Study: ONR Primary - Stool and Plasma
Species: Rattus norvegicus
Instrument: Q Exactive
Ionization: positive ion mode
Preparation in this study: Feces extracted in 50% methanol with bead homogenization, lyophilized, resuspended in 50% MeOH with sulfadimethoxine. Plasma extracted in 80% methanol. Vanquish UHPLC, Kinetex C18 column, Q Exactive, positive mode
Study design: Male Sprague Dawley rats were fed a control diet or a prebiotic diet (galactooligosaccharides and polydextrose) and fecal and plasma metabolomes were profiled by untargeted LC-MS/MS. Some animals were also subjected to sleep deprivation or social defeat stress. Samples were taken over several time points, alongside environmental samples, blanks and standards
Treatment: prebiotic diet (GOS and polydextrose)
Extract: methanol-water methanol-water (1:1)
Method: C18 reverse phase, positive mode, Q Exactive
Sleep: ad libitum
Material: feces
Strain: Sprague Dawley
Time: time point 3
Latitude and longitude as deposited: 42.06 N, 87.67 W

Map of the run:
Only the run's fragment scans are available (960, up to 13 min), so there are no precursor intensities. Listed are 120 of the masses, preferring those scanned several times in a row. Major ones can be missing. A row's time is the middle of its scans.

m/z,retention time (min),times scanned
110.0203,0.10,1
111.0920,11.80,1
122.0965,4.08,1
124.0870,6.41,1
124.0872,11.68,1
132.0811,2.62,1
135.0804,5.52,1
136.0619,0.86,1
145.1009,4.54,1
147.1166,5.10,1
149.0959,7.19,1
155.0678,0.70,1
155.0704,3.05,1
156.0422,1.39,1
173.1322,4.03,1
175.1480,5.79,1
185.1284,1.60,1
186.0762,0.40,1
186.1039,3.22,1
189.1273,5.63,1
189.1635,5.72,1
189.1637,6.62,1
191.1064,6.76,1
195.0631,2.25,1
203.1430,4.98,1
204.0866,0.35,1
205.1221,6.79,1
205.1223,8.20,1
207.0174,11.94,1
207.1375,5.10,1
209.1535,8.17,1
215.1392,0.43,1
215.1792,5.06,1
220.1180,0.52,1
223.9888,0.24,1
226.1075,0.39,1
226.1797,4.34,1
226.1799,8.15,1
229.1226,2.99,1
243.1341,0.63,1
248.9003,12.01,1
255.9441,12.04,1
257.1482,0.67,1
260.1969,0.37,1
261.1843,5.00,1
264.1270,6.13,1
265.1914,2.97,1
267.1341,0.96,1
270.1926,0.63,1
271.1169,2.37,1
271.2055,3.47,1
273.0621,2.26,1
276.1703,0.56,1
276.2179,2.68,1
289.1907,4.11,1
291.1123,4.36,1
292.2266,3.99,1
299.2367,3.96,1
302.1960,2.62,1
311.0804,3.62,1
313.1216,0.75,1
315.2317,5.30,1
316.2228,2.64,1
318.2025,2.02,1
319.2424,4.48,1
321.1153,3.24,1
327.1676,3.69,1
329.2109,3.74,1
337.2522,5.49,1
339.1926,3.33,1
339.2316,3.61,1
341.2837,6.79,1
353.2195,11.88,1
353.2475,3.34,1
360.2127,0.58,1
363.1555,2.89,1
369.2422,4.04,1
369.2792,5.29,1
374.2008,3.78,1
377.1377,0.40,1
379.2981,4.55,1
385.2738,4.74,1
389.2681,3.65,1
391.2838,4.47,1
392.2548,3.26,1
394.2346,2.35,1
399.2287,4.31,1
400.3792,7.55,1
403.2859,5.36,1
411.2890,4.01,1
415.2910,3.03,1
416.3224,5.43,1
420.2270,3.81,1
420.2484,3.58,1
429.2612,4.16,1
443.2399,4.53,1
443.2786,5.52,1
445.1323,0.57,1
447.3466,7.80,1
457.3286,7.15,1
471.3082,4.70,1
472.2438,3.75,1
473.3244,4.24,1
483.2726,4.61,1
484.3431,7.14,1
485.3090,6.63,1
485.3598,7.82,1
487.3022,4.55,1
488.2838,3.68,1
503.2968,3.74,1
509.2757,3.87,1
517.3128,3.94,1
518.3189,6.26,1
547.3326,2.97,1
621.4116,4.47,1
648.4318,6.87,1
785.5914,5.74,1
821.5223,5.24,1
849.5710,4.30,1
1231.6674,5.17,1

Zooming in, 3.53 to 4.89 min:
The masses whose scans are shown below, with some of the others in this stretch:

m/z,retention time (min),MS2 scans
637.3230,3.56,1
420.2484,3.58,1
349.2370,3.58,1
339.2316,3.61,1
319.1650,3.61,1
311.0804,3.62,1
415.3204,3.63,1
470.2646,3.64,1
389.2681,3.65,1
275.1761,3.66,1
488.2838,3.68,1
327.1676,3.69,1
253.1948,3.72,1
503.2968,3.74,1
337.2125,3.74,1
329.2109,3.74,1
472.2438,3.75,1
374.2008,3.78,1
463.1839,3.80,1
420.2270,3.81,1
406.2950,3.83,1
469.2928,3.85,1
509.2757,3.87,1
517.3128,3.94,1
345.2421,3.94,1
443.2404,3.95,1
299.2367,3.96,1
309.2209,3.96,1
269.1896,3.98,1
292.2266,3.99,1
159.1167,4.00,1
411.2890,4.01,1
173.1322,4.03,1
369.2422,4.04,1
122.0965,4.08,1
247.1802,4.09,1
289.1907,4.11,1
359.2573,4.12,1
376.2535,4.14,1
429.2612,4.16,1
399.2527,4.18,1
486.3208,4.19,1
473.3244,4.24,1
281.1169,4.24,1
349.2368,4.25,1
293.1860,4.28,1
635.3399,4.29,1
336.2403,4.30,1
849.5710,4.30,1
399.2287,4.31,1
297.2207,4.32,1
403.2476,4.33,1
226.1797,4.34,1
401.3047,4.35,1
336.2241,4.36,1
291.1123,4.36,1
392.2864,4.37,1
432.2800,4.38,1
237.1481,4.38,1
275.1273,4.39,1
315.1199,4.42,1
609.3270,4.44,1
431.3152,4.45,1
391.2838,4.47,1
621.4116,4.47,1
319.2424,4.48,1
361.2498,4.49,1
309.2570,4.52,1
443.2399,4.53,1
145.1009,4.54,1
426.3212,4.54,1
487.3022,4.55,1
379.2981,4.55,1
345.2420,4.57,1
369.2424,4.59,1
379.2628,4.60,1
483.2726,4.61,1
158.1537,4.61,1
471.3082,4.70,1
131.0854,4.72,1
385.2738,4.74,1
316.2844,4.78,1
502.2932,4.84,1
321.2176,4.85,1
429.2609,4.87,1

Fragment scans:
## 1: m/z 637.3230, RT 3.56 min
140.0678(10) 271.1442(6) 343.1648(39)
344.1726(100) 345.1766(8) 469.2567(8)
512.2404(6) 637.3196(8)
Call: C34H45N4O8+; most likely C17H22N2O4 as [2M+H]+. No structure assigned. Another ion of the same compound would help confirm this. Confidence 0.70.
Assigned peaks: 271.1442 = C16H19N2O2+; 343.1648 = C19H23N2O4+; 344.1726 = C19H24N2O4+•; 469.2567 = C23H37N2O8+; 512.2404 = C27H34N3O7+; 637.3196 = C34H45N4O8+ precursor

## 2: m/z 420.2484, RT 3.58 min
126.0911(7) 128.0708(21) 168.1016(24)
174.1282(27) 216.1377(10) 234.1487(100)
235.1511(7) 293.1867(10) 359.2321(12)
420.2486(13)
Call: Best ion formula, uncertain: C22H34N3O5+. Confidence 0.76.
Assigned peaks: 126.0911 = C7H12NO+; 128.0708 = C6H10NO2+; 168.1016 = C9H14NO2+; 174.1282 = C12H16N+; 216.1377 = C14H18NO+; 234.1487 = C14H20NO2+; 293.1867 = C16H25N2O3+; 359.2321 = C21H31N2O3+ loss of CH3NO2; 420.2486 = C22H34N3O5+ precursor

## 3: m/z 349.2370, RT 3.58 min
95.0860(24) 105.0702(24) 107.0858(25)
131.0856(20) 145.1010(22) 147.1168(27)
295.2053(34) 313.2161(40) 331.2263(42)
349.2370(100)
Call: [M+H]+ of C21H32O4; a weak lead is Alfadolone, CC12CC(=O)C3C(CCC4CC(O)CCC43C)C1CCC2C(=O)CO or something close to it. Confidence 0.69. Class: Steroids and steroid derivatives.
Ranked candidates for C21H32O4 [M+H]+: 0.30 Alfadolone, CC12CC(=O)C3C(CCC4CC(O)CCC43C)C1CCC2C(=O)CO; 0.20 CC(=O)C1(O)CCC2C3CCC4CC(O)CCC4(C)C3C(=O)CC21C; 0.07 CC(=O)C1CCC2C3CCC4CC(O)C(O)CC4(C)C3C(=O)CC12C; 0.43 something else
Assigned peaks: 95.0860 = C7H11+; 105.0702 = C8H9+; 107.0858 = C8H11+; 131.0856 = C10H11+; 145.1010 = C11H13+; 147.1168 = C11H15+; 295.2053 = C21H27O+ loss of 3 H2O; 313.2161 = C21H29O2+ loss of 2 H2O; 331.2263 = C21H31O3+ loss of H2O; 349.2370 = C21H33O4+ precursor

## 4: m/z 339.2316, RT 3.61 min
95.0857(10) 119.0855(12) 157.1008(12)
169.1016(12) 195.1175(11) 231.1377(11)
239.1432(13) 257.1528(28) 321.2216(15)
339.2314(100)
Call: Ion formula C23H31O2+; adduct and structure open. Confidence 0.95.
Ranked candidates for C23H34O4 [M+H-2H2O]+: 0.24 CC(CC(=O)O)C1CCC2C3C(=O)CC4CC(=O)CCC4(C)C3CCC12C; 0.07 Calcitroate, C=C1C(=CC=C2CCCC3(C)C2CCC3C(C)CC(=O)O)CC(O)CC1O; 0.07 CC12CCCCC1CC(=O)C1C2CC(=O)C2(C)C(CCCC(=O)O)CCC12; 0.06 CC12CCC(O)CC1CCC1C2CC(O)C2(C)C(C3=CC(=O)OC3)CCC12; 0.04 CC12CCC3C(C(=O)CC4CC(=O)CCC43C)C1CCC2CCCC(=O)O; 0.52 something else
Assigned peaks: 95.0857 = C7H11+; 119.0855 = C9H11+; 157.1008 = C12H13+; 169.1016 = C13H13+; 195.1175 = C15H15+; 231.1377 = C15H19O2+; 239.1432 = C17H19O+; 321.2216 = C23H29O+ loss of H2O; 339.2314 = C23H31O2+ precursor

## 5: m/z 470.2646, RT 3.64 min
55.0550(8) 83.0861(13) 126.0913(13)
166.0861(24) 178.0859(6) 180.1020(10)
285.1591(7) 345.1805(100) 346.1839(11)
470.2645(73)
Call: Best ion formula, uncertain: C26H36N3O5+. May be an in-source fragment. Confidence 0.87.
Assigned peaks: 55.0550 = C4H7+; 83.0861 = C6H11+; 126.0913 = C7H12NO+; 166.0861 = C9H12NO2+; 178.0859 = C10H12NO2+; 180.1020 = C10H14NO2+; 285.1591 = C17H21N2O2+; 345.1805 = C19H25N2O4+; 470.2645 = C26H36N3O5+ precursor

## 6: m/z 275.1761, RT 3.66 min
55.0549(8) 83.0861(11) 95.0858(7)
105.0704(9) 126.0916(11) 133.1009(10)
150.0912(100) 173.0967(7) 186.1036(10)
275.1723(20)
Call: Best ion formula, uncertain: C19H24Na+. Another ion of the same compound would help confirm this. Much of the strong signal is not assigned to this ion.

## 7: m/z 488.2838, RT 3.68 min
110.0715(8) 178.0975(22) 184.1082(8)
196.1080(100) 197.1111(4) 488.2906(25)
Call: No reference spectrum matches. Formula candidates: C23H39N5NaO5+, score 0.08. Fragments with one fitting formula: 110.0715 C5H8N3+.

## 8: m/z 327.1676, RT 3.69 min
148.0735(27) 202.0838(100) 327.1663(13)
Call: Best ion formula, uncertain: C17H24N2NaO3+. Confidence 0.69.
Assigned peaks: 148.0735 = C7H11NNaO+; 202.0838 = C10H13NNaO2+; 327.1663 = C17H24N2NaO3+ precursor

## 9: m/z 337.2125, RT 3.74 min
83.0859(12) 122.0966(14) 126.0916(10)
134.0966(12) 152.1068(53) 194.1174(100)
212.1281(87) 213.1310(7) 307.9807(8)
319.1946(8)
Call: Best ion formula, uncertain: C21H30NaO2+. Another ion of the same compound would help confirm this. Much of the strong signal is not assigned to this ion.

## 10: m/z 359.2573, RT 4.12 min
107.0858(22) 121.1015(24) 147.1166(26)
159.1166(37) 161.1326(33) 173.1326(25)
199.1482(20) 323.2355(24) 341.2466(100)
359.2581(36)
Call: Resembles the [M+H-H2O]+ spectrum of Deoxycholic acid (CC(CCC(=O)O)C1CCC2C3CCC4CC(O)CCC4(C)C3CC(O)C12C, m/z 375.2894); the precursor differs by -CH4. Ion formula C23H35O3+. The scaffold is a hypothesis.
Assigned peaks: 107.0858 = C8H11+; 121.1015 = C9H13+; 147.1166 = C11H15+; 159.1166 = C12H15+; 161.1326 = C12H17+; 173.1326 = C13H17+; 199.1482 = C15H19+; 341.2466 = C23H33O2+ loss of H2O; 359.2581 = C23H35O3+ precursor

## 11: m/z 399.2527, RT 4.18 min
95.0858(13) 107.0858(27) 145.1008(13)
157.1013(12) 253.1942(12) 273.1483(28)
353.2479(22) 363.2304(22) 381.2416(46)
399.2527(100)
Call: Level 3: related to the [M+H-2H2O]+ ion of 3-alpha-7-beta-12-keto, CC(CCC(=O)O)C1CCC2C3C(O)CC4CC(O)CCC4(C)C3CC(=O)C12C, with +CO (+27.9949 Da). That gives C25H35O4+. Treat the relationship as a lead only.
Assigned peaks: 95.0858 = C7H11+; 107.0858 = C8H11+; 145.1008 = C11H13+; 157.1013 = C12H13+; 273.1483 = C17H21O3+; 353.2479 = C24H33O2+ loss of CH2O2; 381.2416 = C25H33O3+ loss of H2O; 399.2527 = C25H35O4+ precursor

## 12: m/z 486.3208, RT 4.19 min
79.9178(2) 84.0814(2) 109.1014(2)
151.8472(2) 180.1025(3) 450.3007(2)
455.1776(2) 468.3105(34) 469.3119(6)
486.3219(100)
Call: Best ion formula, uncertain: C29H44NO5+. Confidence 0.60.
Assigned peaks: 84.0814 = C5H10N+; 109.1014 = C8H13+; 180.1025 = C10H14NO2+; 450.3007 = C29H40NO3+ loss of 2 H2O; 468.3105 = C29H42NO4+ loss of H2O; 486.3219 = C29H44NO5+ precursor

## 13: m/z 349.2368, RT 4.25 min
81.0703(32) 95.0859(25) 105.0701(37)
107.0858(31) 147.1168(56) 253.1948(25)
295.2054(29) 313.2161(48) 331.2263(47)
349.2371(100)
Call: [M+H]+ of C21H32O4; a weak lead is Alfadolone, CC12CC(=O)C3C(CCC4CC(O)CCC43C)C1CCC2C(=O)CO or something close to it. Confidence 0.68.
Ranked candidates for C21H32O4 [M+H]+: 0.23 Alfadolone, CC12CC(=O)C3C(CCC4CC(O)CCC43C)C1CCC2C(=O)CO; 0.20 CC(=O)C1(O)CCC2C3CCC4CC(O)CCC4(C)C3C(=O)CC21C; 0.07 CC(=O)C1CCC2C3CCC4CC(O)C(O)CC4(C)C3C(=O)CC12C; 0.50 something else
Assigned peaks: 81.0703 = C6H9+; 95.0859 = C7H11+; 105.0701 = C8H9+; 107.0858 = C8H11+; 147.1168 = C11H15+; 253.1948 = C19H25+; 295.2054 = C21H27O+ loss of 3 H2O; 313.2161 = C21H29O2+ loss of 2 H2O; 331.2263 = C21H31O3+ loss of H2O; 349.2371 = C21H33O4+ precursor

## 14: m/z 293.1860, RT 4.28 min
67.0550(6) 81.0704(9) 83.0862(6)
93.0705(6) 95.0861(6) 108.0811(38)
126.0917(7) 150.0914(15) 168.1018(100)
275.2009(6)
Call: Ion formula C16H25N2O3+; adduct and structure open. This scan alone may not settle the call. Confidence 0.96.
Assigned peaks: 67.0550 = C5H7+; 81.0704 = C6H9+; 83.0862 = C6H11+; 93.0705 = C7H9+; 95.0861 = C7H11+; 108.0811 = C7H10N+; 126.0917 = C7H12NO+; 150.0914 = C9H12NO+; 168.1018 = C9H14NO2+

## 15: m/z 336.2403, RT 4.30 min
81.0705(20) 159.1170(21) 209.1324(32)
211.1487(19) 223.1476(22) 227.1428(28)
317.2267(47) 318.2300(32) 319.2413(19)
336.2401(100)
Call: Ion formula C24H31O+; adduct and structure open. The selected precursor is its M+1 isotope peak. Confidence 0.94.

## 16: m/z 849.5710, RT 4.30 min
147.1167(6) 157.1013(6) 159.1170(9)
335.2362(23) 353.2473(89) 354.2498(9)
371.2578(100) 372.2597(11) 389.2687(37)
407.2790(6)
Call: Ion formula C48H81O12+; adduct and structure open. Confidence 1.00. Class: Steroids and steroid derivatives.
Assigned peaks: 147.1167 = C11H15+; 157.1013 = C12H13+; 159.1170 = C12H15+; 335.2362 = C24H31O+; 353.2473 = C24H33O2+; 371.2578 = C24H35O3+; 389.2687 = C24H37O4+; 407.2790 = C24H39O5+

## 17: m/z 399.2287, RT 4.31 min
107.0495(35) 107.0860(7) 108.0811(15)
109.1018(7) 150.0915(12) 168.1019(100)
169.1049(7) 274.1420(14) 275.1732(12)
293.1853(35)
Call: C23H31N2O4+; most likely C23H30N2O4 as [M+H]+. No structure assigned. Confidence 0.82.
Assigned peaks: 107.0495 = C7H7O+; 107.0860 = C8H11+; 108.0811 = C7H10N+; 109.1018 = C8H13+; 150.0915 = C9H12NO+; 168.1019 = C9H14NO2+; 293.1853 = C16H25N2O3+

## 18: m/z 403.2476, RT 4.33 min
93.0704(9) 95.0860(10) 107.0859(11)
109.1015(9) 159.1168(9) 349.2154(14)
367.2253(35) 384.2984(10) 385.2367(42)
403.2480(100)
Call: C24H35O5+; most likely C24H34O5 as [M+H]+. No structure assigned. Confidence 0.70. Class: Steroids and steroid derivatives.
Ranked candidates for C24H34O5 [M+H]+: 0.06 3,12,15-Trioxo-5beta-cholan-24-oic Acid, CC(CCC(=O)O)C1CC(=O)C2C3CCC4CC(=O)CCC4(C)C3CC(=O)C12C; 0.05 Gamabufotalin, CC12CCC(O)CC1CCC1C2C(O)CC2(C)C(c3ccc(=O)oc3)CCC12O; 0.05 Dehydrocholic acid, CC(CCC(=O)O)C1CCC2C3C(=O)CC4CC(=O)CCC4(C)C3CC(=O)C12C; 0.04 CC(CCC(=O)O)C1CCC2C3CC(=O)C4CC(=O)CCC4(C)C3CC(=O)C12C; 0.04 Bufogenin B, CC12CCC(O)CC1CCC1C2CCC2(C)C(c3ccc(=O)oc3)C(O)CC12O; 0.76 something else
Assigned peaks: 93.0704 = C7H9+; 95.0860 = C7H11+; 107.0859 = C8H11+; 109.1015 = C8H13+; 159.1168 = C12H15+; 349.2154 = C24H29O2+ loss of 3 H2O; 385.2367 = C24H33O4+ loss of H2O; 403.2480 = C24H35O5+ precursor

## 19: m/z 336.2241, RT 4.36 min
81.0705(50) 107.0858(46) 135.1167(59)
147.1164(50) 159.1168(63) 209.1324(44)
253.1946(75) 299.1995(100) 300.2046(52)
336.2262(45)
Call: C20H31O4+; most likely C20H30O4 as [M+H]+. No structure assigned. The selected precursor is its M+1 isotope peak. Confidence 0.72.

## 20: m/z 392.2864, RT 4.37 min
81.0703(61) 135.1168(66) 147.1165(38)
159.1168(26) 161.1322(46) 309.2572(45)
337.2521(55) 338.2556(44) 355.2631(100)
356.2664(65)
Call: [M+H]+ of C24H38O4; probably 12-Ketolithocholic acid, CC(CCC(=O)O)C1CCC2C3CCC4CC(O)CCC4(C)C3CC(=O)C12C or a near isomer. Confidence 0.75. Class: Steroids and steroid derivatives. The selected precursor is its M+1 isotope peak.

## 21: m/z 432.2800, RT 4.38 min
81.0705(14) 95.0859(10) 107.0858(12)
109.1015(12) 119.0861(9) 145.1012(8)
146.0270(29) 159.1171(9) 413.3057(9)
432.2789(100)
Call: C24H40NaO5+; most likely C24H40O5 as [M+Na]+. No structure assigned. The selected precursor is its M+1 isotope peak. Confidence 0.83.

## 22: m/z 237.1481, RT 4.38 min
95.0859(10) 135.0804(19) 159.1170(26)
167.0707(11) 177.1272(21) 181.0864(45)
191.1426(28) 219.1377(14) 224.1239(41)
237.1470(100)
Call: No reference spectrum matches. No confident formula. Mass differences fit H2O to 219.1377, CH2O2 to 191.1426, C4H8 to 181.0864, C2H4O2 to 177.1272. Fragments with one fitting formula: 159.1170 C12H15+, 135.0804 C9H11O+, 95.0859 C7H11+.

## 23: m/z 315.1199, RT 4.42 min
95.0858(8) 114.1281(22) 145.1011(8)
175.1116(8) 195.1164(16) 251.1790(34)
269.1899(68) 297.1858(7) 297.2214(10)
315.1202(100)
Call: Best ion formula, uncertain: C16H20NaO5+. Another ion of the same compound would help confirm this.

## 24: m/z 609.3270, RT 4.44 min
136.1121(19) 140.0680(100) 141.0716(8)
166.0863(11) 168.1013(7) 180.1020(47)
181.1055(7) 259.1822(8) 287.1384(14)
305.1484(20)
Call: C33H45N4O7+; most likely C33H44N4O7 as [M+H]+. No structure assigned. Confidence 0.78. Class: Tetrapyrroles and derivatives. This scan alone may not settle the call.
Ranked candidates for C33H44N4O7 [M+H]+: 0.22 CCC1=C(C)C(Cc2[nH]c(Cc3[nH]c(CC4NC(=O)C(C)=C4CCO)c(C)c3CCC(=O)O)c(CCC(=O)O)c2C)NC1=O; 0.03 CC=C1C(=O)NC(Cc2[nH]c(Cc3[nH]c(=CC4NC(=O)C(C)C4CC)c(=CO)c3CCC(=O)O)c(CCC(=O)O)c2C)C1C; 0.03 CCC1C(=O)NC(Cc2[nH]c(Cc3[nH]c(C=C4NC(=O)C(C)C4CC)c(C)c3CCC(=O)O)c(CCC(=O)O)c2C)C1=CO; 0.72 something else
Assigned peaks: 136.1121 = C9H14N+; 166.0863 = C9H12NO2+; 168.1013 = C9H14NO2+; 180.1020 = C10H14NO2+; 287.1384 = C16H19N2O3+

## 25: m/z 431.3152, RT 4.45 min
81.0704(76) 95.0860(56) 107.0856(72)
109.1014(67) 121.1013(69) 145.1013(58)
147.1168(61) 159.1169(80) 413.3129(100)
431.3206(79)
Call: Ion formula C27H43O4+; adduct and structure open. Confidence 1.00. Class: Steroids and steroid derivatives.
Assigned peaks: 81.0704 = C6H9+; 95.0860 = C7H11+; 107.0856 = C8H11+; 109.1014 = C8H13+; 121.1013 = C9H13+; 145.1013 = C11H13+; 147.1168 = C11H15+; 159.1169 = C12H15+; 431.3206 = C27H43O4+ precursor

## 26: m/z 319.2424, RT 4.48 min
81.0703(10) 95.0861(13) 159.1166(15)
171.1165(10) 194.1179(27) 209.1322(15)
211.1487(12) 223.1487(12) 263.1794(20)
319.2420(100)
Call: Best ion formula, uncertain: C24H31+. This scan alone may not settle the call. Confidence 0.72.
Assigned peaks: 81.0703 = C6H9+; 95.0861 = C7H11+; 159.1166 = C12H15+; 171.1165 = C13H15+; 209.1322 = C16H17+; 211.1487 = C16H19+; 223.1487 = C17H19+ loss of C7H12; 263.1794 = C20H23+ loss of C4H8; 319.2420 = C24H31+ precursor

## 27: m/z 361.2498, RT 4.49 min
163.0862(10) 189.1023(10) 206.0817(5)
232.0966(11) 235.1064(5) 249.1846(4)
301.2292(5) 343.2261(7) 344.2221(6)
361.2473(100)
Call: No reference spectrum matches. Formula candidates: C21H33N2O3+, score 0.58. The first would be C21H32N2O3 as [M+H]+. Under C21H33N2O3+: assigned product ions: 344.2221 C21H30NO3+, 301.2292 C19H29N2O+, 249.1846 C16H25O2+, 232.0966 C13H14NO3+, 206.0817 C11H12NO3+, 189.1023 C11H13N2O+, 163.0862 C9H11N2O+. Mass differences fit C2H4O2 to 301.2292.

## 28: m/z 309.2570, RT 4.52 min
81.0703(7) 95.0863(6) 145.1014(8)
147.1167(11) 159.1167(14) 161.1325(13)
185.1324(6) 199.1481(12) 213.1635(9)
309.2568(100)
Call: Best ion formula, uncertain: C23H33+. The call may need more than this one scan. Confidence 0.52.
Assigned peaks: 81.0703 = C6H9+; 95.0863 = C7H11+; 145.1014 = C11H13+; 147.1167 = C11H15+; 159.1167 = C12H15+; 161.1325 = C12H17+; 185.1324 = C14H17+; 199.1481 = C15H19+; 213.1635 = C16H21+ loss of C7H12; 309.2568 = C23H33+ precursor

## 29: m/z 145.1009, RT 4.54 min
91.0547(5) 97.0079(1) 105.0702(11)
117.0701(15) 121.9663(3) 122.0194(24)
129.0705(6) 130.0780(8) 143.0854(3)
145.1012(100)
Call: Ion formula C11H13+; adduct and structure open. Confidence 1.00.
Ranked candidates for C11H14O [M+H-H2O]+: 0.04 4-methyl-1,2,3,4-tetrahydronaphthalen-1-ol, CC1CCC(O)c2ccccc21; 0.04 1-methyl-3,4-dihydro-2H-naphthalen-1-ol, CC1(O)CCCc2ccccc21; 0.03 2,2-dimethyl-1,3-dihydroinden-1-ol, CC1(C)Cc2ccccc2C1O; 0.89 something else
Assigned peaks: 91.0547 = C7H7+ loss of C4H6; 105.0702 = C8H9+ loss of C3H4; 117.0701 = C9H9+ loss of C2H4; 129.0705 = C10H9+ loss of CH4; 130.0780 = C10H10+•; 145.1012 = C11H13+ precursor

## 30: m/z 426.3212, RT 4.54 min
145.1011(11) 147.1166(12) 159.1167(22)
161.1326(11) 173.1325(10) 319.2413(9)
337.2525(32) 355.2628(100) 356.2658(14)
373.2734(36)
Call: [M+NH4]+ of C24H40O5, probably Muricholic acid, CC(CCC(=O)O)C1CCC2C3C(O)C(O)C4CC(O)CCC4(C)C3CCC12C. Confidence 0.73. Class: Steroids and steroid derivatives.
Ranked candidates for C24H40O5 [M+NH4]+: 0.73 Muricholic acid, CC(CCC(=O)O)C1CCC2C3C(O)C(O)C4CC(O)CCC4(C)C3CCC12C; 0.05 CC(CCC(=O)O)C1CCC2C3C(O)CC4CC(O)CCC4(C)C3C(O)CC12C; 0.22 something else
Assigned peaks: 145.1011 = C11H13+; 147.1166 = C11H15+; 159.1167 = C12H15+; 161.1326 = C12H17+; 173.1325 = C13H17+; 337.2525 = C24H33O+; 355.2628 = C24H35O2+; 373.2734 = C24H37O3+ loss of 2 H2O + NH3

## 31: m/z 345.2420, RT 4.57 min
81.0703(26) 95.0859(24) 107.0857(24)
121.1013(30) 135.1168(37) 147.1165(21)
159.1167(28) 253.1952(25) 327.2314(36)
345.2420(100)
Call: Level 3: related to the [M+H-H2O]+ ion of ChenoDeoxyCholic acid, CC(CCC(=O)O)C1CCC2C3C(O)CC4CC(O)CCC4(C)C3CCC12C, with -C2H6 (-30.0470 Da). Ion formula C22H33O3+. Treat the relationship as a lead only.
Assigned peaks: 81.0703 = C6H9+; 95.0859 = C7H11+; 107.0857 = C8H11+; 121.1013 = C9H13+; 135.1168 = C10H15+; 147.1165 = C11H15+; 159.1167 = C12H15+; 327.2314 = C22H31O2+ loss of H2O; 345.2420 = C22H33O3+ precursor

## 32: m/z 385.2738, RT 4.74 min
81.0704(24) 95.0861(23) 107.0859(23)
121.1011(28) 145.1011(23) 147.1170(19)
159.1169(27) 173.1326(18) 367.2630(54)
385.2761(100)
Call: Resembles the [M+H-2H2O]+ spectrum of Muricholic acid (CC(CCC(=O)O)C1CCC2C3C(O)C(O)C4CC(O)CCC4(C)C3CCC12C, m/z 373.2737); the precursor differs by +C. Ion formula C25H37O3+. Treat the relationship as a lead only.
Assigned peaks: 81.0704 = C6H9+; 95.0861 = C7H11+; 107.0859 = C8H11+; 121.1011 = C9H13+; 145.1011 = C11H13+; 147.1170 = C11H15+; 159.1169 = C12H15+; 173.1326 = C13H17+; 367.2630 = C25H35O2+ loss of H2O; 385.2761 = C25H37O3+ precursor

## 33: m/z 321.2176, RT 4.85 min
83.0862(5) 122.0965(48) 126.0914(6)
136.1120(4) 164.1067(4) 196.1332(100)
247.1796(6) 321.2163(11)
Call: C18H29N2O3+; most likely C18H28N2O3 as [M+H]+. No structure assigned. Confidence 0.86.
Assigned peaks: 83.0862 = C6H11+; 122.0965 = C8H12N+; 126.0914 = C7H12NO+; 136.1120 = C9H14N+; 164.1067 = C10H14NO+; 196.1332 = C11H18NO2+; 321.2163 = C18H29N2O3+ precursor

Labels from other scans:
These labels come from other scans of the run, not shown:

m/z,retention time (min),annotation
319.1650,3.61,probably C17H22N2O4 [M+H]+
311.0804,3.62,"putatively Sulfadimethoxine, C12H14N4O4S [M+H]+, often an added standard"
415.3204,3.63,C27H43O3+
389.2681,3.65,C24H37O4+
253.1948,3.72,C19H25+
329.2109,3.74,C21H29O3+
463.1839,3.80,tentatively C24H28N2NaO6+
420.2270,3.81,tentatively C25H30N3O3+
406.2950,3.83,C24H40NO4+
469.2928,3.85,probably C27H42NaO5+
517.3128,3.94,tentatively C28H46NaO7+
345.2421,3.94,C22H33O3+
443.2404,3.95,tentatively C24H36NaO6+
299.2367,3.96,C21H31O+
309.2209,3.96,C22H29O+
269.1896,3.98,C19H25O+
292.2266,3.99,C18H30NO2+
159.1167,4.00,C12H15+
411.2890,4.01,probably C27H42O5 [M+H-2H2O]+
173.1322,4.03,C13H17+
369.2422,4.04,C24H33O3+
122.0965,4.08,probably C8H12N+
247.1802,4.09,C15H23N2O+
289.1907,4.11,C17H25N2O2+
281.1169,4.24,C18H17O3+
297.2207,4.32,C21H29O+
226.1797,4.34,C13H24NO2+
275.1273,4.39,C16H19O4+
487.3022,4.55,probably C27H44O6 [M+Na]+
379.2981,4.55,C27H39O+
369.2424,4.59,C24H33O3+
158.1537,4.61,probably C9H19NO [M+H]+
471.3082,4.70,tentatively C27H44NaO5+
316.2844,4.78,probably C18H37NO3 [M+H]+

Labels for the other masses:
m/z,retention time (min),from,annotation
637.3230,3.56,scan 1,probably C17H22N2O4 [2M+H]+
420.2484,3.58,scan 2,tentatively C22H34N3O5+
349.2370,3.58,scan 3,"tentatively Alfadolone or an isomer, C21H32O4 [M+H]+"
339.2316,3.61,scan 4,C23H31O2+
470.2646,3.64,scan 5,tentatively C26H36N3O5+
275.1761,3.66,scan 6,tentatively C19H24Na+ (the spectrum may be mixed)
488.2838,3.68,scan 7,not assigned
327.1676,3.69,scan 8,tentatively C17H24N2NaO3+
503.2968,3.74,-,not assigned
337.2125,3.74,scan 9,tentatively C21H30NaO2+ (the spectrum may be mixed)
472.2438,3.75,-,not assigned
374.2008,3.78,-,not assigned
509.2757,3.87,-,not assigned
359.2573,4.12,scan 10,C23H35O3+
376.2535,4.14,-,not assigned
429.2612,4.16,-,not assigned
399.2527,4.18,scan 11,C25H35O4+
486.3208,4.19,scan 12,tentatively C29H44NO5+
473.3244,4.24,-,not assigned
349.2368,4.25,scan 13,"tentatively Alfadolone or an isomer, C21H32O4 [M+H]+"
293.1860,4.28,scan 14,probably C16H25N2O3+
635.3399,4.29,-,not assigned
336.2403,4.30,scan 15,perhaps an isotope peak of C24H31O+
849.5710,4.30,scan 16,C48H81O12+
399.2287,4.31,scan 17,probably C23H30N2O4 [M+H]+
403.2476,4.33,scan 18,probably C24H34O5 [M+H]+
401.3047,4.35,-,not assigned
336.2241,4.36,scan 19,perhaps an isotope peak of C20H31O4+
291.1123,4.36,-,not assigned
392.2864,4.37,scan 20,perhaps an isotope peak of C24H39O4+
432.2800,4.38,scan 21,perhaps an isotope peak of C24H40NaO5+
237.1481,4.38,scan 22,not assigned
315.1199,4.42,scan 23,tentatively C16H20NaO5+
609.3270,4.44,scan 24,probably C33H44N4O7 [M+H]+
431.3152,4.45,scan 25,C27H43O4+
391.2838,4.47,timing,probably [M+H-H2O]+ of the molecule that gives 426.3212 (likely Muricholic acid)
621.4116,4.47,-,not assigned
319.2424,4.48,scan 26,tentatively C24H31+
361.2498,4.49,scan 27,not assigned
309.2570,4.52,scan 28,tentatively C23H33+
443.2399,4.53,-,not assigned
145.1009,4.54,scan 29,C11H13+
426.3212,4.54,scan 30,"likely Muricholic acid, C24H40O5 [M+NH4]+"
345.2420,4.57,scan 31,C22H33O3+
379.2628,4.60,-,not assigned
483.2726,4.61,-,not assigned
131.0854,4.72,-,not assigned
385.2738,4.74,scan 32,C25H37O3+
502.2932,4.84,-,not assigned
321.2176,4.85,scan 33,probably C18H28N2O3 [M+H]+
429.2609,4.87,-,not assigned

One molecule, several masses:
- At 4.54 min, 2 masses probably come from one molecule, likely Muricholic acid (C24H40O5): 426.3212 [M+NH4]+ and 391.2838 [M+H-H2O]+.